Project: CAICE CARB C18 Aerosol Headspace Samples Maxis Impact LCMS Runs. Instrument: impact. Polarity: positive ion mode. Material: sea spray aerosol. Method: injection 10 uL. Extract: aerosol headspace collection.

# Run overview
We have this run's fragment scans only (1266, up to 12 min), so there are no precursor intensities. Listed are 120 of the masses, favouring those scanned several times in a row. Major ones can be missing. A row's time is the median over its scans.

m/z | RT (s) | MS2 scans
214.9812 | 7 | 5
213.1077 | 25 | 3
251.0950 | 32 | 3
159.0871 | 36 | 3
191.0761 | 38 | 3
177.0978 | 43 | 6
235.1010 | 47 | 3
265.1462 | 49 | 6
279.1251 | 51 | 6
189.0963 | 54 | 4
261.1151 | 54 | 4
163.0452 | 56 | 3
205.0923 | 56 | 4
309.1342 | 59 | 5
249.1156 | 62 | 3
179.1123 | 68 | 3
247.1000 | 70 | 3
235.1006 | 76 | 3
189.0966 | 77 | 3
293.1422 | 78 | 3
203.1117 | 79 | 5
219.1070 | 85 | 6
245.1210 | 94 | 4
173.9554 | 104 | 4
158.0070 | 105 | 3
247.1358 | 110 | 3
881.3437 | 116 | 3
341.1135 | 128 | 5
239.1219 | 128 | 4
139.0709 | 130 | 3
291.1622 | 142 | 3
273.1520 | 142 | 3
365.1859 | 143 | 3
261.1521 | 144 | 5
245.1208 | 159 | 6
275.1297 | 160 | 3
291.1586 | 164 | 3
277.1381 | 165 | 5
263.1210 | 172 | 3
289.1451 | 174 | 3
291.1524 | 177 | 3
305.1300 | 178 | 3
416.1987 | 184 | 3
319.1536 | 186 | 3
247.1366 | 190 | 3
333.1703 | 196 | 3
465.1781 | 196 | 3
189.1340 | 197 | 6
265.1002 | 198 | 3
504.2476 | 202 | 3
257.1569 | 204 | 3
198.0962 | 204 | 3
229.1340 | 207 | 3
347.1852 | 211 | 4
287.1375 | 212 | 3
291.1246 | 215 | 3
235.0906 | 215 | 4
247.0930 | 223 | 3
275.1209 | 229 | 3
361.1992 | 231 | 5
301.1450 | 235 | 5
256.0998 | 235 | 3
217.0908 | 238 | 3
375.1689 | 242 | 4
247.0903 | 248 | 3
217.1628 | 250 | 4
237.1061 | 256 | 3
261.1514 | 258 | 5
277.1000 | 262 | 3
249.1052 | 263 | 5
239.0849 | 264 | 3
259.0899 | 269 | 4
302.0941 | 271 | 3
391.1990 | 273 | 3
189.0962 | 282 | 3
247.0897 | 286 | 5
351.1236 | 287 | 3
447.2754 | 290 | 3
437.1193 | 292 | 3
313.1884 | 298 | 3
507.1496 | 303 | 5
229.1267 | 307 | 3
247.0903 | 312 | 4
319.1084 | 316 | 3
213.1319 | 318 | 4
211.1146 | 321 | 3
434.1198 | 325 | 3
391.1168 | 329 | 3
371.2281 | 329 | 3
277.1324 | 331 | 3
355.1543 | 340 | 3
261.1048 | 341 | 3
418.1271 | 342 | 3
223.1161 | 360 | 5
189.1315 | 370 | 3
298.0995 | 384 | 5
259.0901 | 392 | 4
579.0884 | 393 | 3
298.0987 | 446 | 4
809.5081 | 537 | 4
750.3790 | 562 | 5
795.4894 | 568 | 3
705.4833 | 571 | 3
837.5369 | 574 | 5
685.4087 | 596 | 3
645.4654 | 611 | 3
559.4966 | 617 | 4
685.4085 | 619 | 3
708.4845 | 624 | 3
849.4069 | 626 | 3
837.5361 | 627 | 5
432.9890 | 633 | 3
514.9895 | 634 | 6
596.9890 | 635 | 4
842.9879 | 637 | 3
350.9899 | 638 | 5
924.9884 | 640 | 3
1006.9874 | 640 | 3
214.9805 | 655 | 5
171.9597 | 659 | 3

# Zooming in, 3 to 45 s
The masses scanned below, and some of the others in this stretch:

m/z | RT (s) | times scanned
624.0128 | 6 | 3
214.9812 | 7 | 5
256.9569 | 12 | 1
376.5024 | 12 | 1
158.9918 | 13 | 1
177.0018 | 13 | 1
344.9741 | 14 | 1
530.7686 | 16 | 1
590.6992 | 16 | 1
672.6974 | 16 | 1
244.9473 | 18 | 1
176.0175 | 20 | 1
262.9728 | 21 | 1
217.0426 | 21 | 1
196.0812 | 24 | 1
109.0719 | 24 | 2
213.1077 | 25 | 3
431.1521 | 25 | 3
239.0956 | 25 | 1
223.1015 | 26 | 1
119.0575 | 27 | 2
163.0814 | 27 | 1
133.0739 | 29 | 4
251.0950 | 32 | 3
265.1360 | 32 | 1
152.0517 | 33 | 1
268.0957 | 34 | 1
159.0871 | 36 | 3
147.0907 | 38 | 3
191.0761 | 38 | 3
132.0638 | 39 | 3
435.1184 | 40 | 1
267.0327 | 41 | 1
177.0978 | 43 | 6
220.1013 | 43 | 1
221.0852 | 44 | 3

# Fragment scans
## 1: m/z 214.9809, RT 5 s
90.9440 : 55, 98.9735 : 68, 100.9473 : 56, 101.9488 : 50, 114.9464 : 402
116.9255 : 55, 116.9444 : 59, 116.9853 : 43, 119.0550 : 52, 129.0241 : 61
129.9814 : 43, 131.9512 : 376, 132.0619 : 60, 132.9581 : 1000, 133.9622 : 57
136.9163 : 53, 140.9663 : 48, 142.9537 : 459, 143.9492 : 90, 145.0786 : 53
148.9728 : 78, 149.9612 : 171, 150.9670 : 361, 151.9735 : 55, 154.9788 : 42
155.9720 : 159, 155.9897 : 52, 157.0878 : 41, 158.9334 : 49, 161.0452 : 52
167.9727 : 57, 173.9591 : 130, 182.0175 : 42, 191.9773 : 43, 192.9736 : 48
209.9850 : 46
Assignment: Reads as inorganic or metal-containing ion.

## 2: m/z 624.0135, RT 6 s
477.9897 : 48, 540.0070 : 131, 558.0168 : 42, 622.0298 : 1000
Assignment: Reads as inorganic or metal-containing ion. This scan alone may not settle the call.

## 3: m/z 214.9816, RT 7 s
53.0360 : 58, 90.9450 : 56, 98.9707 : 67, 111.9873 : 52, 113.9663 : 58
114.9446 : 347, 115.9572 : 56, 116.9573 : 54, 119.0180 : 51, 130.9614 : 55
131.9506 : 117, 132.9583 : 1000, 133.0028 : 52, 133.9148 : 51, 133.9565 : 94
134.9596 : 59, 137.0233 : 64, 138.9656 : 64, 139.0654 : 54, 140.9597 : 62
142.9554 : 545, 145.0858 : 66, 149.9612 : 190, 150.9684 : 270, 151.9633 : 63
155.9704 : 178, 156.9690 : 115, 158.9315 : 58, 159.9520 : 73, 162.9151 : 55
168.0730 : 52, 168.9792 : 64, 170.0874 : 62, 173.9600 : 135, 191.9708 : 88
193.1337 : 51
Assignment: Reads as inorganic or metal-containing ion.

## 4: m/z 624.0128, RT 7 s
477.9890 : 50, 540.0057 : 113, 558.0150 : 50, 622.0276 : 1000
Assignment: Reads as inorganic or metal-containing ion. This scan alone may not settle the call.

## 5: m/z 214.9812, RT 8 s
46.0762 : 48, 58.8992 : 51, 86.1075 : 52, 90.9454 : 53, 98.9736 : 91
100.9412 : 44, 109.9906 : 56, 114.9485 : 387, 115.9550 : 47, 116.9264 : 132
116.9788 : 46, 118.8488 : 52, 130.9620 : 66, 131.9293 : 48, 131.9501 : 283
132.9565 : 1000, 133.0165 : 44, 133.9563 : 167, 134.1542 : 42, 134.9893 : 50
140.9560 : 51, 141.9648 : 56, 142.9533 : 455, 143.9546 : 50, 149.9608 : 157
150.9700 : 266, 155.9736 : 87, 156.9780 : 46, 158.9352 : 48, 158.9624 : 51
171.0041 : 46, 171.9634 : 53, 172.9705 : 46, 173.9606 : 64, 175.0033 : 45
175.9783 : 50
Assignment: Reads as inorganic or metal-containing ion.

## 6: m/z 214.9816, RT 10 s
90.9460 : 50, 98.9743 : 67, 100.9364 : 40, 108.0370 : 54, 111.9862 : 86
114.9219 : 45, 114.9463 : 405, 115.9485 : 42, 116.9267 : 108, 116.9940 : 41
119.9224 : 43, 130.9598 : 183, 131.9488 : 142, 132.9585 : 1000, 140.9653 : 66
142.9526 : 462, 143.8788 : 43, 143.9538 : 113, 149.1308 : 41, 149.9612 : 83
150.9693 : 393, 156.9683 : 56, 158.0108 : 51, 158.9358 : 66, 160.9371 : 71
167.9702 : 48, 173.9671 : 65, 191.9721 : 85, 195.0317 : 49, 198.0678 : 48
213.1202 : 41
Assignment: Reads as inorganic or metal-containing ion.

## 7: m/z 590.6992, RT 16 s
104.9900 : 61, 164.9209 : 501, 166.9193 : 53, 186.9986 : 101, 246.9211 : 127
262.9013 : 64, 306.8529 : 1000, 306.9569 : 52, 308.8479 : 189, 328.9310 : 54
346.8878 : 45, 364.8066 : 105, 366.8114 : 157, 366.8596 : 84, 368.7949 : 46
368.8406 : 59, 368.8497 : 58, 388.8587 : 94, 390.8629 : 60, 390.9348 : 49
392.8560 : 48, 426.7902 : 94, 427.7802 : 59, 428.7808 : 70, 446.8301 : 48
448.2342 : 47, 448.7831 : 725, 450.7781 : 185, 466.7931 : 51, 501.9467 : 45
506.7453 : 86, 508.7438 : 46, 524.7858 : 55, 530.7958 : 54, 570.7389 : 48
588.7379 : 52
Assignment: Reads as inorganic or metal-containing ion.

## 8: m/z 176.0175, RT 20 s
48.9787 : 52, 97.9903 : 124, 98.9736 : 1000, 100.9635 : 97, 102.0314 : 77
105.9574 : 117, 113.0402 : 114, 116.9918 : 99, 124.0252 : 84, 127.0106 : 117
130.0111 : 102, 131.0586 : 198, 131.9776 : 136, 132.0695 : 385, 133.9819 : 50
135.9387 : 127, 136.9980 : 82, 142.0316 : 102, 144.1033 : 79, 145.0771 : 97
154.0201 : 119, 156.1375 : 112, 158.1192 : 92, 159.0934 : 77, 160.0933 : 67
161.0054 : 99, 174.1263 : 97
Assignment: Mass differences fit H2S to 142.0316.

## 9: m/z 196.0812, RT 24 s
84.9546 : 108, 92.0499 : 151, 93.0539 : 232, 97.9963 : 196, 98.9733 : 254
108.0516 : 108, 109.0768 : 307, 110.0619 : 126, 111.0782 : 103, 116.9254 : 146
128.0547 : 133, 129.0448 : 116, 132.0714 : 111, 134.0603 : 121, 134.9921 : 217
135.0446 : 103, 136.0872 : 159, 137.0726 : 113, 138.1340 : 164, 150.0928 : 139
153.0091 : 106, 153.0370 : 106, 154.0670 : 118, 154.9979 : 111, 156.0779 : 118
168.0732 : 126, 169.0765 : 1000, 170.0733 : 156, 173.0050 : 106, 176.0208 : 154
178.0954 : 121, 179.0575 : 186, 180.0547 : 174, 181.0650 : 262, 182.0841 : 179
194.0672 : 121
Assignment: Low-mass fragments fit 110.0619 C6H8NO+, 93.0539 C3H9O3+.

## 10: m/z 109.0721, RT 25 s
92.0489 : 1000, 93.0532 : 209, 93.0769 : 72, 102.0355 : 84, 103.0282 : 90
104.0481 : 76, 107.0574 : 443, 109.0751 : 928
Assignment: Ranked ion formulas (unconfirmed): C4H10N2Na+, score 0.10.

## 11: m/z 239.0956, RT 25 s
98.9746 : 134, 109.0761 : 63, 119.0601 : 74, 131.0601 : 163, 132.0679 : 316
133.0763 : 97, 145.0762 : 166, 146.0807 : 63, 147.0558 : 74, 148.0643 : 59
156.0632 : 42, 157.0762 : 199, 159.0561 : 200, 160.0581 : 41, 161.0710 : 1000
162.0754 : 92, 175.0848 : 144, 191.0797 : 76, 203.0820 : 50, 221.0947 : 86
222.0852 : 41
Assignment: Ranked ion formulas (unconfirmed): C10H15N4OS+, score 0.09.

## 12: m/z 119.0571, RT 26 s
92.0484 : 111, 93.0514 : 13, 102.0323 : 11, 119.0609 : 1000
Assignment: Ion C7H7N2+, likely [M+H]+ of C7H6N2; structure open.
Peak assignments: 92.0484: C6H6N+; 102.0323: C7H4N+; 119.0609: precursor
Chance of each structure for C7H6N2 [M+H]+: Indazole, c1ccc2[nH]ncc2c1 (7%); 7-Azaindole, c1cnc2[nH]ccc2c1 (4%); not listed (89%)

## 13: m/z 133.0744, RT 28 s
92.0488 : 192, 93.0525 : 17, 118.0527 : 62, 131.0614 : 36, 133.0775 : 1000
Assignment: Composition C8H9N2+; not identified further. This scan alone may not settle the call.
Peak assignments: 92.0488: C6H6N+; 133.0775: precursor

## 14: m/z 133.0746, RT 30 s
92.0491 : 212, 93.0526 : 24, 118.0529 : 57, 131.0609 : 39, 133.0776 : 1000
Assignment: Composition C8H9N2+; not identified further.
Peak assignments: 92.0491: C6H6N+; 133.0776: precursor

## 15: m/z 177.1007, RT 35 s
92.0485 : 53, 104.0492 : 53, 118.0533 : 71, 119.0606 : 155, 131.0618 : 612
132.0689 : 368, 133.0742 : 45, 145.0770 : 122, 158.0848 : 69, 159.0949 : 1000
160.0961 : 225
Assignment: Ion C10H13N2O+, likely [M+H]+ of C10H12N2O; structure open. This scan alone may not settle the call.
Peak assignments: 92.0485: C6H6N+; 104.0492: C7H6N+; 119.0606: C7H7N2+
Chance of each structure for C10H12N2O [M+H]+: 3-(1H-benzimidazol-2-yl)propan-1-ol, OCCCc1nc2ccccc2[nH]1 (37%); not listed (63%)

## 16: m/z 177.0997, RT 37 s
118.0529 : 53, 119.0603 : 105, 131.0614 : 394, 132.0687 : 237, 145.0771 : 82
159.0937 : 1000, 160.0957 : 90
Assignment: Ion C10H13N2O+, likely [M+H]+ of C10H12N2O; structure open. Some main peaks are unassigned, so the spectrum may be mixed.

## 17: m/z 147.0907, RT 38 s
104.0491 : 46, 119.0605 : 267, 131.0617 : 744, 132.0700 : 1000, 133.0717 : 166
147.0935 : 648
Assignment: Composition C9H11N2+; not identified further.
Peak assignments: 104.0491: C7H6N+; 119.0605: C7H7N2+; 147.0935: precursor

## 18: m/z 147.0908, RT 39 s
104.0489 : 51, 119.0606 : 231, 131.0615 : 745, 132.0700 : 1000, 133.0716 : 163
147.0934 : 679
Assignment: Composition C9H11N2+; not identified further.
Peak assignments: 104.0489: C7H6N+; 119.0606: C7H7N2+; 147.0934: precursor

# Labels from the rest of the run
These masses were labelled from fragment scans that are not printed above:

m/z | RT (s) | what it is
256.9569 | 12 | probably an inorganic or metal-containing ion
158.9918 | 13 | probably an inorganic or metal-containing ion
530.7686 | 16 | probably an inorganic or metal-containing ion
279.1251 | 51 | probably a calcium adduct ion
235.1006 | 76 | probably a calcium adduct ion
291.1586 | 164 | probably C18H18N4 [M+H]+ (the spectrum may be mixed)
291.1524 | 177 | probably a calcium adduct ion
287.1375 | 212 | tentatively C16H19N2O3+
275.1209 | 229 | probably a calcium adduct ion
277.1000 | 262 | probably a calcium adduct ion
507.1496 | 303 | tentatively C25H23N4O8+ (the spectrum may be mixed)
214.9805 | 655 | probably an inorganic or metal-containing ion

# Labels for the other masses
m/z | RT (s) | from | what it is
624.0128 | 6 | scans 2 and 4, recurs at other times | probably an inorganic or metal-containing ion (perhaps background, or a peak's tail)
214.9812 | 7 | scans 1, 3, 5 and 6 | probably an inorganic or metal-containing ion
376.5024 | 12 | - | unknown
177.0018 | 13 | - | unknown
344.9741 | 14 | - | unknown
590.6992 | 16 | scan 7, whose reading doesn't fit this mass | unknown
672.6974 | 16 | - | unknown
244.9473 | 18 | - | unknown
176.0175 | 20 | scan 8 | unknown
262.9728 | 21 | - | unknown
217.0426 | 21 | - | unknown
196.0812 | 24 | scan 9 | unknown
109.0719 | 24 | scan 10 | unknown
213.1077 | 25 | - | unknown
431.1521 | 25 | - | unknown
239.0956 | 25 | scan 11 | unknown
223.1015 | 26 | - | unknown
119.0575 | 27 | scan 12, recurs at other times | probably C7H6N2 [M+H]+ (perhaps background, or a peak's tail)
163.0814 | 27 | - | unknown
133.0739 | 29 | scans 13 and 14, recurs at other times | probably C8H9N2+ (perhaps background, or a peak's tail)
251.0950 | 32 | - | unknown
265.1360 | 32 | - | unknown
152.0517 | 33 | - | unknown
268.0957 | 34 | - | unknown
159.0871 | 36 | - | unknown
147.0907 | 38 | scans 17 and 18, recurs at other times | C9H11N2+ (perhaps background, or a peak's tail)
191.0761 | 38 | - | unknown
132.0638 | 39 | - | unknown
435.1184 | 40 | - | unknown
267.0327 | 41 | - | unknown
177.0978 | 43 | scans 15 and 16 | probably C10H12N2O [M+H]+
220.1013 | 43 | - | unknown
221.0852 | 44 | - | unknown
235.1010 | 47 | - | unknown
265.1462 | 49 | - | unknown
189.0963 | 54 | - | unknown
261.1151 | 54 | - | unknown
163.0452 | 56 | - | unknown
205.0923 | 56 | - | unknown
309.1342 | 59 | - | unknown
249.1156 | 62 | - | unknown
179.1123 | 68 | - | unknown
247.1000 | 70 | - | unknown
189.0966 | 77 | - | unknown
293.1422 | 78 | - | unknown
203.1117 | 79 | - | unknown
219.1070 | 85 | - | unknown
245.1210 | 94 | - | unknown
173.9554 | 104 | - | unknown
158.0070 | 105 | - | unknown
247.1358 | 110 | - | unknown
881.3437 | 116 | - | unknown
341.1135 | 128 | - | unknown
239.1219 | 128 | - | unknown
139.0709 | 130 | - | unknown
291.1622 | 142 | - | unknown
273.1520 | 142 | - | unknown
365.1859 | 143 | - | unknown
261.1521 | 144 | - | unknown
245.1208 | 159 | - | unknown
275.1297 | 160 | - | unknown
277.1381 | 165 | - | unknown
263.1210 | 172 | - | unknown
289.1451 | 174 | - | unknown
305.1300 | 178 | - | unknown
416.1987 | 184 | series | probably a PEG-type polymer or detergent, one of a series with steps of C2H4O
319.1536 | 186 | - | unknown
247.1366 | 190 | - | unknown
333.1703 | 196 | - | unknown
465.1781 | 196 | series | probably a PEG-type polymer or detergent, one of a series with steps of C2H4O
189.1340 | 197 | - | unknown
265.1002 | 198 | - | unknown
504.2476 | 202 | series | probably a PEG-type polymer or detergent, one of a series with steps of C2H4O
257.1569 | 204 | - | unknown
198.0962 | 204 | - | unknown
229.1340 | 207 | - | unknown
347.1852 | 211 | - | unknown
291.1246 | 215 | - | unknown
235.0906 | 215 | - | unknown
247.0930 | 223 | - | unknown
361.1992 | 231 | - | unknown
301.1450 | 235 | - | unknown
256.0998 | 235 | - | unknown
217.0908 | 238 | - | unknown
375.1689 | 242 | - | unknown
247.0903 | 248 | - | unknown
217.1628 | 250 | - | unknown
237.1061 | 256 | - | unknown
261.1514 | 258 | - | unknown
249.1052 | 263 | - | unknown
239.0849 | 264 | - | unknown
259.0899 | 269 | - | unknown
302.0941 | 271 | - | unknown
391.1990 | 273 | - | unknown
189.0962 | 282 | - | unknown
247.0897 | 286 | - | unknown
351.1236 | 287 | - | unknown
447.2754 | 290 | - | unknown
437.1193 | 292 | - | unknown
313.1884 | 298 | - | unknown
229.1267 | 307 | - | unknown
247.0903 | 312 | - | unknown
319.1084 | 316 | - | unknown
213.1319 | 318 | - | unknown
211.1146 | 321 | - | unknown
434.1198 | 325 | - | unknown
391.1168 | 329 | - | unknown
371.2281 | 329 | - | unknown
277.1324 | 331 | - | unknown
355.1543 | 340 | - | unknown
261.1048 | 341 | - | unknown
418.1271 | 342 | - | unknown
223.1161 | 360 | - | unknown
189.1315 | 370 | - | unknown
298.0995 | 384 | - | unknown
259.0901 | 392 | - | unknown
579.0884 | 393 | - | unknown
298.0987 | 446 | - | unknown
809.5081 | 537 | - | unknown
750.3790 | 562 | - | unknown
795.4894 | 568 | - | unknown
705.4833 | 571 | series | probably a PEG-type polymer or detergent, one of a series with steps of C2H4O
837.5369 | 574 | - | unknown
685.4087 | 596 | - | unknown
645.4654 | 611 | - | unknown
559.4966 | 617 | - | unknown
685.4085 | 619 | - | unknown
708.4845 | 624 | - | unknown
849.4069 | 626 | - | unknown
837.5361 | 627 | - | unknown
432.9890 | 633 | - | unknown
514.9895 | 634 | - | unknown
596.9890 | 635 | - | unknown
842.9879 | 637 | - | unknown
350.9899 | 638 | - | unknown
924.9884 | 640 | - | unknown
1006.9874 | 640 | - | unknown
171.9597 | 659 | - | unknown